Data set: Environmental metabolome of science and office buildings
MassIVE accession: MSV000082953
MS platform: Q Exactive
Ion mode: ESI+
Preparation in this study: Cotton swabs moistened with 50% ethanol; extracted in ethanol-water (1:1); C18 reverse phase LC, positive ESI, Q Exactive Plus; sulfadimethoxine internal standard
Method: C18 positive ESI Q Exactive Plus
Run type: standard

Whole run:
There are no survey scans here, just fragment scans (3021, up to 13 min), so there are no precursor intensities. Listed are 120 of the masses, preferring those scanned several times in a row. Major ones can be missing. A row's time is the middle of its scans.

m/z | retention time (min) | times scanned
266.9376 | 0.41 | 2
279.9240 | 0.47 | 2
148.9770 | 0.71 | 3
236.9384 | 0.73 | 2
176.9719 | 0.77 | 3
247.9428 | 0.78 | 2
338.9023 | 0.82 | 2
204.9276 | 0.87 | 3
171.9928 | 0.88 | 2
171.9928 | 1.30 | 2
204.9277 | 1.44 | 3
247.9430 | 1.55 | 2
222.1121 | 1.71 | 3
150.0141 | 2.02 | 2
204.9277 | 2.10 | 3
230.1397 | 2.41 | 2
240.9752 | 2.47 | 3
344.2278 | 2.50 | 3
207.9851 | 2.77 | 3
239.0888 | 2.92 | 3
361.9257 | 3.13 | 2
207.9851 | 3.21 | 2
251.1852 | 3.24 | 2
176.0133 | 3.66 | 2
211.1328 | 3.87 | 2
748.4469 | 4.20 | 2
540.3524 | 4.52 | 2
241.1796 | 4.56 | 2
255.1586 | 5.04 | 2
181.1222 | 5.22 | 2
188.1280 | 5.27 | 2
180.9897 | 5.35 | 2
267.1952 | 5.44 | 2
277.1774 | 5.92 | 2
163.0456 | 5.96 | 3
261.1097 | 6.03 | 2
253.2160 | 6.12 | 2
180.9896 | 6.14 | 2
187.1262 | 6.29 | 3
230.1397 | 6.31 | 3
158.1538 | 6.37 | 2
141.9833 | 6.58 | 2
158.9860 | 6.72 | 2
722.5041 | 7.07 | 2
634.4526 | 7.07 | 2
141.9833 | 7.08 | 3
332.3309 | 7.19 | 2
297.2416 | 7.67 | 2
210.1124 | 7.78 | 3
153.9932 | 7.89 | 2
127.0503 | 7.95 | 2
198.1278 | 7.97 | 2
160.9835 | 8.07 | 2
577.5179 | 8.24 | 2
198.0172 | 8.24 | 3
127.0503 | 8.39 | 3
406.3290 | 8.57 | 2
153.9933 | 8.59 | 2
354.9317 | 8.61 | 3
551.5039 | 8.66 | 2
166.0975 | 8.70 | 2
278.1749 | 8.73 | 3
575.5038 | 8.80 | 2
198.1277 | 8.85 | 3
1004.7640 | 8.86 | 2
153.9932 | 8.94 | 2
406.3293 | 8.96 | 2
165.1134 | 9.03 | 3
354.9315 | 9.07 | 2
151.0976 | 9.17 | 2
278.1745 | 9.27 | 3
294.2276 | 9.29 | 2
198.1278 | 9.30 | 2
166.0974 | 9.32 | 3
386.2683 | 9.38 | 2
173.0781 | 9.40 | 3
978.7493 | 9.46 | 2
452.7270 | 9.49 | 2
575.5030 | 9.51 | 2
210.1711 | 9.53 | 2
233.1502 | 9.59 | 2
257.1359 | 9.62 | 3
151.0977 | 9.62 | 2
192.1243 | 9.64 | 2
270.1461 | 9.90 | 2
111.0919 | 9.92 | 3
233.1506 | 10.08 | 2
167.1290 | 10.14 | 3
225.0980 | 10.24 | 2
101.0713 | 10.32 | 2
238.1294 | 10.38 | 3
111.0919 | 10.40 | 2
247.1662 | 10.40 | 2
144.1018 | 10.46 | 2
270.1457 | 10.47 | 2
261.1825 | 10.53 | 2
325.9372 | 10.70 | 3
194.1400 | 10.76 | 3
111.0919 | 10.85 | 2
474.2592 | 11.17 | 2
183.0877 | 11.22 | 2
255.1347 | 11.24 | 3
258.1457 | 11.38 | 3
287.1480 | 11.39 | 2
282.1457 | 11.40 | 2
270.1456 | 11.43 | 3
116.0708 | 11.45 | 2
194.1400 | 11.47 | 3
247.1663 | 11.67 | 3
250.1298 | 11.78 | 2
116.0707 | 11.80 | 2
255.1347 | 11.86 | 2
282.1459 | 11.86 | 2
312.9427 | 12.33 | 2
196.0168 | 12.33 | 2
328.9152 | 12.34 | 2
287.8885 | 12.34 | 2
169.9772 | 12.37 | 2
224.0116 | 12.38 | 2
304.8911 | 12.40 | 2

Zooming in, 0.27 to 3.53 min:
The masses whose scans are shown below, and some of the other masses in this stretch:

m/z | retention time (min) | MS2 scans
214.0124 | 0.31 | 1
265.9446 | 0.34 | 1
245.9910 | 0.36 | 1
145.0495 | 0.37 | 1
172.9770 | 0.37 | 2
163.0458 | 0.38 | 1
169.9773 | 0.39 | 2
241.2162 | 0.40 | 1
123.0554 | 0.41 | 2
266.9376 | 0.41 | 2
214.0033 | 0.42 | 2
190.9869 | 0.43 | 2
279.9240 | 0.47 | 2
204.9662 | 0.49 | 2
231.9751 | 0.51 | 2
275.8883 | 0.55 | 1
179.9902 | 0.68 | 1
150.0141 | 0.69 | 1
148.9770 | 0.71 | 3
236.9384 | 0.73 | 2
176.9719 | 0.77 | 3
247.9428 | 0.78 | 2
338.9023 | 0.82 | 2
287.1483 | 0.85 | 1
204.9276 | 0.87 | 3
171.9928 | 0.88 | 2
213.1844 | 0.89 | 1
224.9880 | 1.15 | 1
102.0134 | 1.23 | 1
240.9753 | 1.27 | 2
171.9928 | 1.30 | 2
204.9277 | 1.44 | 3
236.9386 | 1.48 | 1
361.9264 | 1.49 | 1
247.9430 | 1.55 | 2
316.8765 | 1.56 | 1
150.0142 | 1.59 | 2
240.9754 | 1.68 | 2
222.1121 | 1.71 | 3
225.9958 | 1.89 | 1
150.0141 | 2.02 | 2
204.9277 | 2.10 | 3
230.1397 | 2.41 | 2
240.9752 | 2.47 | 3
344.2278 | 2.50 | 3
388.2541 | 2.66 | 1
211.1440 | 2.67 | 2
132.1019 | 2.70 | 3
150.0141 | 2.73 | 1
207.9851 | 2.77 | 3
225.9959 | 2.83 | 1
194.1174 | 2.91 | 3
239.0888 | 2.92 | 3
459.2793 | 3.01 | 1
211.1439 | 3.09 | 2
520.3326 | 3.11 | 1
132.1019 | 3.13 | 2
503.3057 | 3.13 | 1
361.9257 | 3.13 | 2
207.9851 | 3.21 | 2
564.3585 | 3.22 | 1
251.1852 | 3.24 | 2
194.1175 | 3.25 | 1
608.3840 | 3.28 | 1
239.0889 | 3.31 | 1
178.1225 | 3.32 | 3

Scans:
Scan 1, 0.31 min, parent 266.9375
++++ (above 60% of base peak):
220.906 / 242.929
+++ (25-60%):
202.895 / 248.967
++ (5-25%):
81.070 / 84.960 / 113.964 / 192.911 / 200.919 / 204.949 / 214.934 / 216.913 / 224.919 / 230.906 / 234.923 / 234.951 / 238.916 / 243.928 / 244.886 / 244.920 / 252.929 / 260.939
Reads as inorganic or metal-containing ion. Confidence 0.65.

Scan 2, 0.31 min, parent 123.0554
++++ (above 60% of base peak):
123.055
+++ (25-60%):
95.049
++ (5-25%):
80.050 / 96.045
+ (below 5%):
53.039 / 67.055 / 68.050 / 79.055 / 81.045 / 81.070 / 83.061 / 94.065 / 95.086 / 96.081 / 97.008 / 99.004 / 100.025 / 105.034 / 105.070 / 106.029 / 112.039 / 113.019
Ion formula C6H7N2O+; adduct and structure open.

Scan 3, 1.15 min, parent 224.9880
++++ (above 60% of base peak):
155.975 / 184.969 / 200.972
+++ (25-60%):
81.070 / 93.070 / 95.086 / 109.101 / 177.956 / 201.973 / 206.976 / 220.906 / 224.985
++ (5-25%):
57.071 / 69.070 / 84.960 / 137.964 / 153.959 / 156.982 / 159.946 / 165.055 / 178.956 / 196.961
Unassigned.

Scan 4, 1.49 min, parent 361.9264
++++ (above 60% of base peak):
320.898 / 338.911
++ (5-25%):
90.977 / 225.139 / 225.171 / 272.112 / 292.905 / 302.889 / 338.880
Reads as inorganic or metal-containing ion. Confidence 0.80.

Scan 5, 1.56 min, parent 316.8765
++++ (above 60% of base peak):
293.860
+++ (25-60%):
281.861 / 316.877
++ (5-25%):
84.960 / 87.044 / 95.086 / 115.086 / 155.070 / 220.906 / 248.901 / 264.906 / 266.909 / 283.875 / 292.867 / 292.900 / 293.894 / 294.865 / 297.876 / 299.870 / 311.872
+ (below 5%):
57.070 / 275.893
Reads as inorganic or metal-containing ion. Confidence 0.80.

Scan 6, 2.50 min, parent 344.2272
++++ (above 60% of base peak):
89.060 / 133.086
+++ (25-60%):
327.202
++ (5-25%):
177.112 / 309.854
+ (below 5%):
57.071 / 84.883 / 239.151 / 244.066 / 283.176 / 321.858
C14H30O8, seen as [M+NH4]+; assigned to heptaethylene glycol, OCCOCCOCCOCCOCCOCCOCCO. Confidence 0.95. Likely class: Organooxygen compounds.
Annotated peaks: m/z 327.202 C14H31O8+ (NH3 lost) | m/z 177.112 C8H17O4+ (piece *CCOCCOCCOCCO) | m/z 133.086 C6H13O3+ (piece *CCOCCOCCO) | m/z 89.060 C4H9O2+ (piece *CCOCCO)
Ranked candidates for C14H30O8 [M+NH4]+: 0.95 heptaethylene glycol, OCCOCCOCCOCCOCCOCCOCCO | 0.05 something else

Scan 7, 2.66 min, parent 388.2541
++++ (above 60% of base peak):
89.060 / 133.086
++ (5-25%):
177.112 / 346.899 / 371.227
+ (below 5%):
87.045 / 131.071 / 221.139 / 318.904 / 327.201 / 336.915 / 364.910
C16H34O9, seen as [M+NH4]+; assigned to Octaethylene glycol, OCCOCCOCCOCCOCCOCCOCCOCCO. Confidence 0.90. Likely class: Organooxygen compounds.
Annotated peaks: m/z 371.227 C16H35O9+ (NH3 lost) | m/z 177.112 C8H17O4+ (piece *CCOCCOCCOCCO) | m/z 133.086 C6H13O3+ (piece *CCOCCOCCO) | m/z 89.060 C4H9O2+ (piece *CCOCCO) | m/z 87.045 C4H7O2+
Ranked candidates for C16H34O9 [M+NH4]+: 0.90 Octaethylene glycol, OCCOCCOCCOCCOCCOCCOCCOCCO | 0.10 something else

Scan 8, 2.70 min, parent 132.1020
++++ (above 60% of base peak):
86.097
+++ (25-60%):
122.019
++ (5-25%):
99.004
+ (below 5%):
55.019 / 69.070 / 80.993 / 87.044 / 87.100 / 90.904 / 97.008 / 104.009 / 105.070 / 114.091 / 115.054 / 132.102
Ion C6H14NO2+, likely [M+H]+ of C6H13NO2; structure open. Confidence 0.98. Likely class: Carboxylic acids and derivatives.
Annotated peaks: m/z 132.102 C6H14NO2+ (precursor) | m/z 87.044 C4H7O2+ (C2H7N lost) | m/z 86.097 C5H12N+ (CH2O2 lost) | m/z 69.070 C5H9+ (CH5NO2 lost)
Ranked candidates for C6H13NO2 [M+H]+: 0.30 Leucine, CC(C)CC(N)C(=O)O | 0.13 Isoleucine, CCC(C)C(N)C(=O)O | 0.03 Norleucine, CCCCC(N)C(=O)O | 0.54 something else

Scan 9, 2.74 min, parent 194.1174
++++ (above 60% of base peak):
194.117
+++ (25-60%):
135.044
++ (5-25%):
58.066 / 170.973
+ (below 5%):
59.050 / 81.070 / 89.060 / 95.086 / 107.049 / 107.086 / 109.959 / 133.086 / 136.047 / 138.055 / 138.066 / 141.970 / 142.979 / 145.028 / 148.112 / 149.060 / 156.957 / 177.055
Ion formula C11H16NO2+; adduct and structure open. Confidence 0.99.
Annotated peaks: m/z 194.117 C11H16NO2+ (precursor) | m/z 148.112 C10H14N+ (CH2O2 lost) | m/z 135.044 C8H7O2+ (C3H9N lost) | m/z 59.050 C3H7O+ | m/z 58.066 C3H8N+
Ranked candidates: 0.06 4-[2-(methylamino)propyl]benzoic acid, CNC(C)Cc1ccc(C(=O)O)cc1 as [M+H]+ | 0.06 3,4-Methylenedioxy-N-methylamphetamine (MDMA), CNC(C)Cc1ccc2c(c1)OCO2 as [M+H]+ | 0.05 (4-carboxyphenyl)methyl-trimethylazanium, C[N+](C)(C)Cc1ccc(C(=O)O)cc1 as [M]+ | 0.83 something else

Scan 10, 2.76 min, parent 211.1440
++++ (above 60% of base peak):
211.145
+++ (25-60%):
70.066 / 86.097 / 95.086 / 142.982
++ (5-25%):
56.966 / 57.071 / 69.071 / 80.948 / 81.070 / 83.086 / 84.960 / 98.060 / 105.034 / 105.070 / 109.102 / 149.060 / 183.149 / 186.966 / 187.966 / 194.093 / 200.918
Ion formula C11H19N2O2+; adduct and structure open. Confidence 0.97.
Annotated peaks: m/z 211.145 C11H19N2O2+ (precursor) | m/z 183.149 C10H19N2O+ (CO lost) | m/z 109.102 C8H13+ | m/z 105.070 C8H9+ | m/z 105.034 C7H5O+ | m/z 98.060 C5H8NO+ | m/z 95.086 C7H11+ | m/z 86.097 C5H12N+ | m/z 83.086 C6H11+ | m/z 81.070 C6H9+ | m/z 70.066 C4H8N+ | m/z 69.071 C5H9+ | m/z 57.071 C4H9+

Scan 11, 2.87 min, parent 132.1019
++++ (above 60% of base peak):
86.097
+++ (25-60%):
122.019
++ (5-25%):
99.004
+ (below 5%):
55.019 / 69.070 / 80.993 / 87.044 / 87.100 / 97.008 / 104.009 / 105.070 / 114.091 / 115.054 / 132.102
Ion C6H14NO2+, likely [M+H]+ of C6H13NO2; structure open. Confidence 0.97. Likely class: Carboxylic acids and derivatives.
Annotated peaks: m/z 132.102 C6H14NO2+ (precursor) | m/z 87.044 C4H7O2+ (C2H7N lost) | m/z 86.097 C5H12N+ (CH2O2 lost) | m/z 69.070 C5H9+ (CH5NO2 lost)
Ranked candidates for C6H13NO2 [M+H]+: 0.30 Leucine, CC(C)CC(N)C(=O)O | 0.13 Isoleucine, CCC(C)C(N)C(=O)O | 0.03 Norleucine, CCCCC(N)C(=O)O | 0.54 something else

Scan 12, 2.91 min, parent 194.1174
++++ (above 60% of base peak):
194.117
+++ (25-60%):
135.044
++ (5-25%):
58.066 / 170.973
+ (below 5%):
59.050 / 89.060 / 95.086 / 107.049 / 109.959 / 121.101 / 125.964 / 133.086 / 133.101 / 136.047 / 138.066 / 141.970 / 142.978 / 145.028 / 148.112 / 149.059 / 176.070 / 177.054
Ion formula C11H16NO2+; adduct and structure open. Confidence 1.00.
Annotated peaks: m/z 194.117 C11H16NO2+ (precursor) | m/z 135.044 C8H7O2+ (C3H9N lost) | m/z 58.066 C3H8N+
Ranked candidates for C11H16NO2 [M]+: 0.15 (4-carboxyphenyl)methyl-trimethylazanium, C[N+](C)(C)Cc1ccc(C(=O)O)cc1 | 0.85 something else

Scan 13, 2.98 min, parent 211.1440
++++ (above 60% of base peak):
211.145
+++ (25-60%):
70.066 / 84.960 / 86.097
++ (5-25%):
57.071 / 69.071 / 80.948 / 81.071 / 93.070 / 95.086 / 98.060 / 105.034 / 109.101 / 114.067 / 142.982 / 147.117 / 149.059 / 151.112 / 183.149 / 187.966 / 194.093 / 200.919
Ion formula C11H19N2O2+; adduct and structure open. Confidence 0.91.
Annotated peaks: m/z 211.145 C11H19N2O2+ (precursor) | m/z 183.149 C10H19N2O+ (CO lost) | m/z 151.112 C10H15O+ (CH4N2O lost) | m/z 109.101 C8H13+ | m/z 105.034 C7H5O+ | m/z 98.060 C5H8NO+ | m/z 95.086 C7H11+ | m/z 93.070 C7H9+ | m/z 86.097 C5H12N+ | m/z 81.071 C6H9+ | m/z 70.066 C4H8N+ | m/z 69.071 C5H9+ | m/z 57.071 C4H9+
Ranked candidates for C11H18N2O2 [M+H]+: 0.10 Cyclo(proline-leucine), CC(C)CC1NC(=O)C2CCCN2C1=O | 0.90 something else

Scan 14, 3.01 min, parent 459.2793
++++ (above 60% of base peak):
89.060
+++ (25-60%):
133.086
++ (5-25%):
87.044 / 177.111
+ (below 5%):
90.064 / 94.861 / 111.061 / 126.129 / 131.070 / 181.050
C20H42O11, seen as [M+H]+; assigned to decaethylene glycol, OCCOCCOCCOCCOCCOCCOCCOCCOCCOCCO. Confidence 0.92.
Annotated peaks: m/z 177.111 C8H17O4+ (piece *CCOCCOCCOCCO) | m/z 133.086 C6H13O3+ (piece *CCOCCOCCO) | m/z 89.060 C4H9O2+ (piece *CCOCCO) | m/z 87.044 C4H7O2+
Ranked candidates for C20H42O11 [M+H]+: 0.92 decaethylene glycol, OCCOCCOCCOCCOCCOCCOCCOCCOCCOCCO | 0.08 something else

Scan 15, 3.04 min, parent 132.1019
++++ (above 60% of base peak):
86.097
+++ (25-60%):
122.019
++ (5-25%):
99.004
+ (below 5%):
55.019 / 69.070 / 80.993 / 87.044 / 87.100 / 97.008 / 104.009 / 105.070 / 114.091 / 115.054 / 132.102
Ion C6H14NO2+, likely [M+H]+ of C6H13NO2; structure open. Confidence 0.97. Likely class: Carboxylic acids and derivatives.
Annotated peaks: m/z 132.102 C6H14NO2+ (precursor) | m/z 87.044 C4H7O2+ (C2H7N lost) | m/z 86.097 C5H12N+ (CH2O2 lost) | m/z 69.070 C5H9+ (CH5NO2 lost)
Ranked candidates for C6H13NO2 [M+H]+: 0.30 Leucine, CC(C)CC(N)C(=O)O | 0.13 Isoleucine, CCC(C)C(N)C(=O)O | 0.03 Norleucine, CCCCC(N)C(=O)O | 0.54 something else

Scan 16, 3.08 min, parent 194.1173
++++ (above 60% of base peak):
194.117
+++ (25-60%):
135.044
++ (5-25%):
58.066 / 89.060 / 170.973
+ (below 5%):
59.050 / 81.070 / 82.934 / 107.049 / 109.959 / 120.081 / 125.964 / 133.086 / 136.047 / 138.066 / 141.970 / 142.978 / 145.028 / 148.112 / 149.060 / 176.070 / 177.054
Ion formula C11H16NO2+; adduct and structure open. Confidence 1.00.
Annotated peaks: m/z 194.117 C11H16NO2+ (precursor) | m/z 135.044 C8H7O2+ (C3H9N lost) | m/z 58.066 C3H8N+
Ranked candidates for C11H16NO2 [M]+: 0.15 (4-carboxyphenyl)methyl-trimethylazanium, C[N+](C)(C)Cc1ccc(C(=O)O)cc1 | 0.85 something else

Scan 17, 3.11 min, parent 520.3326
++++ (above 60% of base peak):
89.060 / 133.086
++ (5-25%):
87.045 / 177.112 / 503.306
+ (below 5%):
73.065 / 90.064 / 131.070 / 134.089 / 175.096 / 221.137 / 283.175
undecaethylene glycol, C22H46O12, [M+NH4]+, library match (level 2). SMILES C(COCCOCCOCCOCCO)OCCOCCOCCOCCOCCOCCO. Belongs to Organic oxygen compounds / Organooxygen compounds.
Annotated peaks: m/z 503.306 C22H47O12+ (NH3 lost) | m/z 177.112 C8H17O4+ (piece *CCOCCOCCOCCO) | m/z 175.096 C8H15O4+ | m/z 133.086 C6H13O3+ (piece *CCOCCOCCO) | m/z 131.070 C6H11O3+ | m/z 89.060 C4H9O2+ (piece *CCOCCO) | m/z 87.045 C4H7O2+ | m/z 73.065 C4H9O+

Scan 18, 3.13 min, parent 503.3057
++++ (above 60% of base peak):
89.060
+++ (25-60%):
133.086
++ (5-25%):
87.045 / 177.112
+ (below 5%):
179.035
Appears at about the same time as scan 17, and the two masses fit one molecule, C22H46O12, as [M+NH4]+ there and [M+H]+ here. Likely undecaethylene glycol, OCCOCCOCCOCCOCCOCCOCCOCCOCCOCCOCCO (C22H46O12, [M+H]+). Confidence 0.86. Likely class: Organooxygen compounds.
Annotated peaks: m/z 177.112 C8H17O4+ (piece *CCOCCOCCOCCO) | m/z 133.086 C6H13O3+ (piece *CCOCCOCCO) | m/z 89.060 C4H9O2+ (piece *CCOCCO) | m/z 87.045 C4H7O2+
Ranked candidates for C22H46O12 [M+H]+: 0.86 undecaethylene glycol, OCCOCCOCCOCCOCCOCCOCCOCCOCCOCCOCCO | 0.14 something else

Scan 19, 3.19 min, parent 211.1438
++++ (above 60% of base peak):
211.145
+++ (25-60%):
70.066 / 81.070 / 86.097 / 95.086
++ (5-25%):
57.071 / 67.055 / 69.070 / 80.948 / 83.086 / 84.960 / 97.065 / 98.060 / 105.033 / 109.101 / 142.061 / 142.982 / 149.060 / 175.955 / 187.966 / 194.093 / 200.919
Ion formula C11H19N2O2+; adduct and structure open. Confidence 0.98.
Annotated peaks: m/z 211.145 C11H19N2O2+ (precursor) | m/z 109.101 C8H13+ | m/z 105.033 C7H5O+ | m/z 98.060 C5H8NO+ | m/z 97.065 C6H9O+ | m/z 95.086 C7H11+ | m/z 86.097 C5H12N+ | m/z 83.086 C6H11+ | m/z 81.070 C6H9+ | m/z 70.066 C4H8N+ | m/z 69.070 C5H9+ | m/z 67.055 C5H7+ | m/z 57.071 C4H9+

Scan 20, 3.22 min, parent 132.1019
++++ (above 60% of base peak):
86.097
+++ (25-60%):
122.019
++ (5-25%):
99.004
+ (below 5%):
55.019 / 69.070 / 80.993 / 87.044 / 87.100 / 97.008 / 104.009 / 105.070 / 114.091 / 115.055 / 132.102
Ion C6H14NO2+, likely [M+H]+ of C6H13NO2; structure open. Confidence 0.97. Likely class: Carboxylic acids and derivatives.
Annotated peaks: m/z 132.102 C6H14NO2+ (precursor) | m/z 87.044 C4H7O2+ (C2H7N lost) | m/z 86.097 C5H12N+ (CH2O2 lost) | m/z 69.070 C5H9+ (CH5NO2 lost)
Ranked candidates for C6H13NO2 [M+H]+: 0.30 Leucine, CC(C)CC(N)C(=O)O | 0.13 Isoleucine, CCC(C)C(N)C(=O)O | 0.03 Norleucine, CCCCC(N)C(=O)O | 0.54 something else

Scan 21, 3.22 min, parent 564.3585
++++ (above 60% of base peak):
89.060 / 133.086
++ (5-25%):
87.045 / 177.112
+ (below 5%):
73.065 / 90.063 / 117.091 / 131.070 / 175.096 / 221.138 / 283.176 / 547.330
Putatively dodecaethylene glycol (C24H50O13, [M+NH4]+): OCCOCCOCCOCCOCCOCCOCCOCCOCCOCCOCCOCCO.
Annotated peaks: m/z 221.138 C10H21O5+ (piece *CCOCCOCCOCCOCCO) | m/z 177.112 C8H17O4+ (piece *CCOCCOCCOCCO) | m/z 175.096 C8H15O4+ | m/z 133.086 C6H13O3+ (piece *CCOCCOCCO) | m/z 131.070 C6H11O3+ | m/z 117.091 C6H13O2+ | m/z 89.060 C4H9O2+ (piece *CCOCCO) | m/z 87.045 C4H7O2+ | m/z 73.065 C4H9O+

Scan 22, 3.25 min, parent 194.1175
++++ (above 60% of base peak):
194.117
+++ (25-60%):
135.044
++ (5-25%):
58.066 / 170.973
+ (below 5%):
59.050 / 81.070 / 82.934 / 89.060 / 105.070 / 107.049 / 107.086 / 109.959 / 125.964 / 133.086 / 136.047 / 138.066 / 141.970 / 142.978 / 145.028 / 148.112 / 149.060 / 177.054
Ion formula C11H16NO2+; adduct and structure open. Confidence 1.00.
Annotated peaks: m/z 194.117 C11H16NO2+ (precursor) | m/z 148.112 C10H14N+ (CH2O2 lost) | m/z 135.044 C8H7O2+ (C3H9N lost) | m/z 58.066 C3H8N+
Ranked candidates for C11H16NO2 [M]+: 0.15 (4-carboxyphenyl)methyl-trimethylazanium, C[N+](C)(C)Cc1ccc(C(=O)O)cc1 | 0.85 something else

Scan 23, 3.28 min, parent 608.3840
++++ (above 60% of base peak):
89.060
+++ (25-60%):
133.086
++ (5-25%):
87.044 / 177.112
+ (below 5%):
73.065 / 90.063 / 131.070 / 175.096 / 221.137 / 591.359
Level 3: C26H54O14 | [M+NH4]+ | HO-PEG13-OH or isomer | OCCOCCOCCOCCOCCOCCOCCOCCOCCOCCOCCOCCOCCO.
Annotated peaks: m/z 177.112 C8H17O4+ | m/z 133.086 C6H13O3+ | m/z 89.060 C4H9O2+ | m/z 87.044 C4H7O2+ | m/z 73.065 C4H9O+

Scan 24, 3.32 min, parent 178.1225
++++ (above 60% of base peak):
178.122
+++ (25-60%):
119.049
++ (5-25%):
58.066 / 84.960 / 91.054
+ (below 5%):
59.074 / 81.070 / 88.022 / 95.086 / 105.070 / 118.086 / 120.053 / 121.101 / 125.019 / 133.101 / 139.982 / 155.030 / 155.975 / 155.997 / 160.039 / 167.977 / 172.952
Ion formula C11H16NO+; adduct and structure open. Confidence 1.00.
Annotated peaks: m/z 178.122 C11H16NO+ (precursor) | m/z 119.049 C8H7O+ (C3H9N lost) | m/z 91.054 C7H7+ (C4H9NO lost) | m/z 58.066 C3H8N+
Ranked candidates for C11H16NO [M]+: 0.34 (3-formylphenyl)methyl-trimethylazanium, C[N+](C)(C)Cc1cccc(C=O)c1 | 0.27 (2-formylphenyl)methyl-trimethylazanium, C[N+](C)(C)Cc1ccccc1C=O | 0.16 trimethyl(phenacyl)azanium, C[N+](C)(C)CC(=O)c1ccccc1 | 0.04 (4-formylphenyl)methyl-trimethylazanium, C[N+](C)(C)Cc1ccc(C=O)cc1 | 0.19 something else

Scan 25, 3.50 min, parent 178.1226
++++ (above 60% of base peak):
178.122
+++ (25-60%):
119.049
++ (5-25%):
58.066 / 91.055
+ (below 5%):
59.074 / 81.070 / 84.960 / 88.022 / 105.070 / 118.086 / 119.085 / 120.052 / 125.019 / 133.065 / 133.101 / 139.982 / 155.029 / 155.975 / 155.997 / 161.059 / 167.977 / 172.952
Ion formula C11H16NO+; adduct and structure open. Confidence 1.00.
Annotated peaks: m/z 178.122 C11H16NO+ (precursor) | m/z 119.049 C8H7O+ (C3H9N lost) | m/z 105.070 C8H9+ (C3H7NO lost) | m/z 91.055 C7H7+ (C4H9NO lost) | m/z 58.066 C3H8N+
Ranked candidates for C11H16NO [M]+: 0.34 (3-formylphenyl)methyl-trimethylazanium, C[N+](C)(C)Cc1cccc(C=O)c1 | 0.27 (2-formylphenyl)methyl-trimethylazanium, C[N+](C)(C)Cc1ccccc1C=O | 0.16 trimethyl(phenacyl)azanium, C[N+](C)(C)CC(=O)c1ccccc1 | 0.04 (4-formylphenyl)methyl-trimethylazanium, C[N+](C)(C)Cc1ccc(C=O)cc1 | 0.19 something else

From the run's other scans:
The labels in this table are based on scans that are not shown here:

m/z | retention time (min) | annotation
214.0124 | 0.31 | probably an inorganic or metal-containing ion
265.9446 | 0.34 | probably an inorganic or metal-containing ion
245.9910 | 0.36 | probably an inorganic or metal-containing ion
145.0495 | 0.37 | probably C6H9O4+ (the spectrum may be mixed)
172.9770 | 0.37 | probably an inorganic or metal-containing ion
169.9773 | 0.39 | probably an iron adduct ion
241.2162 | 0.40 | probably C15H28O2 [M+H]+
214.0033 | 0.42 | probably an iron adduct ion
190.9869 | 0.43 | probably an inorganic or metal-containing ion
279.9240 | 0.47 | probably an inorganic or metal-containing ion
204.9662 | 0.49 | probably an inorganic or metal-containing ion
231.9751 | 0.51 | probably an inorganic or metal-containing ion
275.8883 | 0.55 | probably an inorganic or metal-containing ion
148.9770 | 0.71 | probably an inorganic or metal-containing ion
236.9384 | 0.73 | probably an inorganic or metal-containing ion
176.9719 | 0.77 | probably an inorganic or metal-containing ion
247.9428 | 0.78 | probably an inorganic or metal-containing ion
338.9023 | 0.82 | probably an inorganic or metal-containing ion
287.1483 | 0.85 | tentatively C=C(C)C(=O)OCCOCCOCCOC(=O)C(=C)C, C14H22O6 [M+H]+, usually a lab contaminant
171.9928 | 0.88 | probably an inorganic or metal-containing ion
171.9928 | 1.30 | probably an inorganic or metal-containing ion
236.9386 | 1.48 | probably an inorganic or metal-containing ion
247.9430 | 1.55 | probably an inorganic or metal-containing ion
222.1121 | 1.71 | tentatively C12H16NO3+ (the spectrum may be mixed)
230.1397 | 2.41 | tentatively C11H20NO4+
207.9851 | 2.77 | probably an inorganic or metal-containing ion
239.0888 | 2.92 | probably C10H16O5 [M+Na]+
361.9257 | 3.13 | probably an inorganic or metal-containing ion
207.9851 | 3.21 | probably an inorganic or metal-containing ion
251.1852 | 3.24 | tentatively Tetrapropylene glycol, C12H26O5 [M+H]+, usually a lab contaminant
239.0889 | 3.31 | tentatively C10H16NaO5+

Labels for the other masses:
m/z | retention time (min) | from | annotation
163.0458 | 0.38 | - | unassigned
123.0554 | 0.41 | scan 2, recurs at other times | probably C6H7N2O+ (perhaps background, or a peak's tail)
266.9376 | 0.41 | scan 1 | probably an inorganic or metal-containing ion
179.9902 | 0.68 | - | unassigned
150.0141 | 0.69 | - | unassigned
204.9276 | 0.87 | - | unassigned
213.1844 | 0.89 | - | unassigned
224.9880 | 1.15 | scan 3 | unassigned
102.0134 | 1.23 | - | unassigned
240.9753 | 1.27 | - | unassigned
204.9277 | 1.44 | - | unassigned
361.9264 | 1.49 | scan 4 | probably an inorganic or metal-containing ion
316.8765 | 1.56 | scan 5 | probably an inorganic or metal-containing ion
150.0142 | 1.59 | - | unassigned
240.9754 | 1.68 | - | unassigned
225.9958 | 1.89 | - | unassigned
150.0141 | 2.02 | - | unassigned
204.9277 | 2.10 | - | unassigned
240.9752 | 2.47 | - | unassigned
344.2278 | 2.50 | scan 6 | heptaethylene glycol, C14H30O8 [M+NH4]+, usually a lab contaminant
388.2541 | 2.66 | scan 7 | Octaethylene glycol, C16H34O9 [M+NH4]+, usually a lab contaminant
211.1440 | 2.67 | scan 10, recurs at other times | C11H19N2O2+ (perhaps background, or a peak's tail)
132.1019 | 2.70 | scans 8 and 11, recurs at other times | probably C6H13NO2 [M+H]+ (perhaps background, or a peak's tail)
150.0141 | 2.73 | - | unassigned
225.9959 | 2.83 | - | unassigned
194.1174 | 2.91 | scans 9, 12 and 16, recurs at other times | C11H16NO2+ (perhaps background, or a peak's tail)
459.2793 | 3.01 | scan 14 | decaethylene glycol, C20H42O11 [M+H]+, usually a lab contaminant
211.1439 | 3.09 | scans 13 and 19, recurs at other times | C11H19N2O2+ (perhaps background, or a peak's tail)
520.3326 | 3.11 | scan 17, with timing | probably [M+NH4]+ of the molecule that gives 503.3057 (likely undecaethylene glycol), usually a lab contaminant
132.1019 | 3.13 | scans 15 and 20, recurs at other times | probably C6H13NO2 [M+H]+ (perhaps background, or a peak's tail)
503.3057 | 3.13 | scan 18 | likely undecaethylene glycol, C22H46O12 [M+H]+, usually a lab contaminant
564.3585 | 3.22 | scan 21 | putatively dodecaethylene glycol, C24H50O13 [M+NH4]+, usually a lab contaminant
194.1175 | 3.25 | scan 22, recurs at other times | C11H16NO2+ (perhaps background, or a peak's tail)
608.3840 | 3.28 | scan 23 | tentatively HO-PEG13-OH or an isomer, C26H54O14 [M+NH4]+, usually a lab contaminant
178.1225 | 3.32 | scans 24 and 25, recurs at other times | C11H16NO+ (perhaps background, or a peak's tail)

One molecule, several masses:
- At 3.13 min, 2 masses probably come from one molecule, likely undecaethylene glycol (C22H46O12), usually a lab contaminant: 503.3057 [M+H]+ and 520.3326 [M+NH4]+.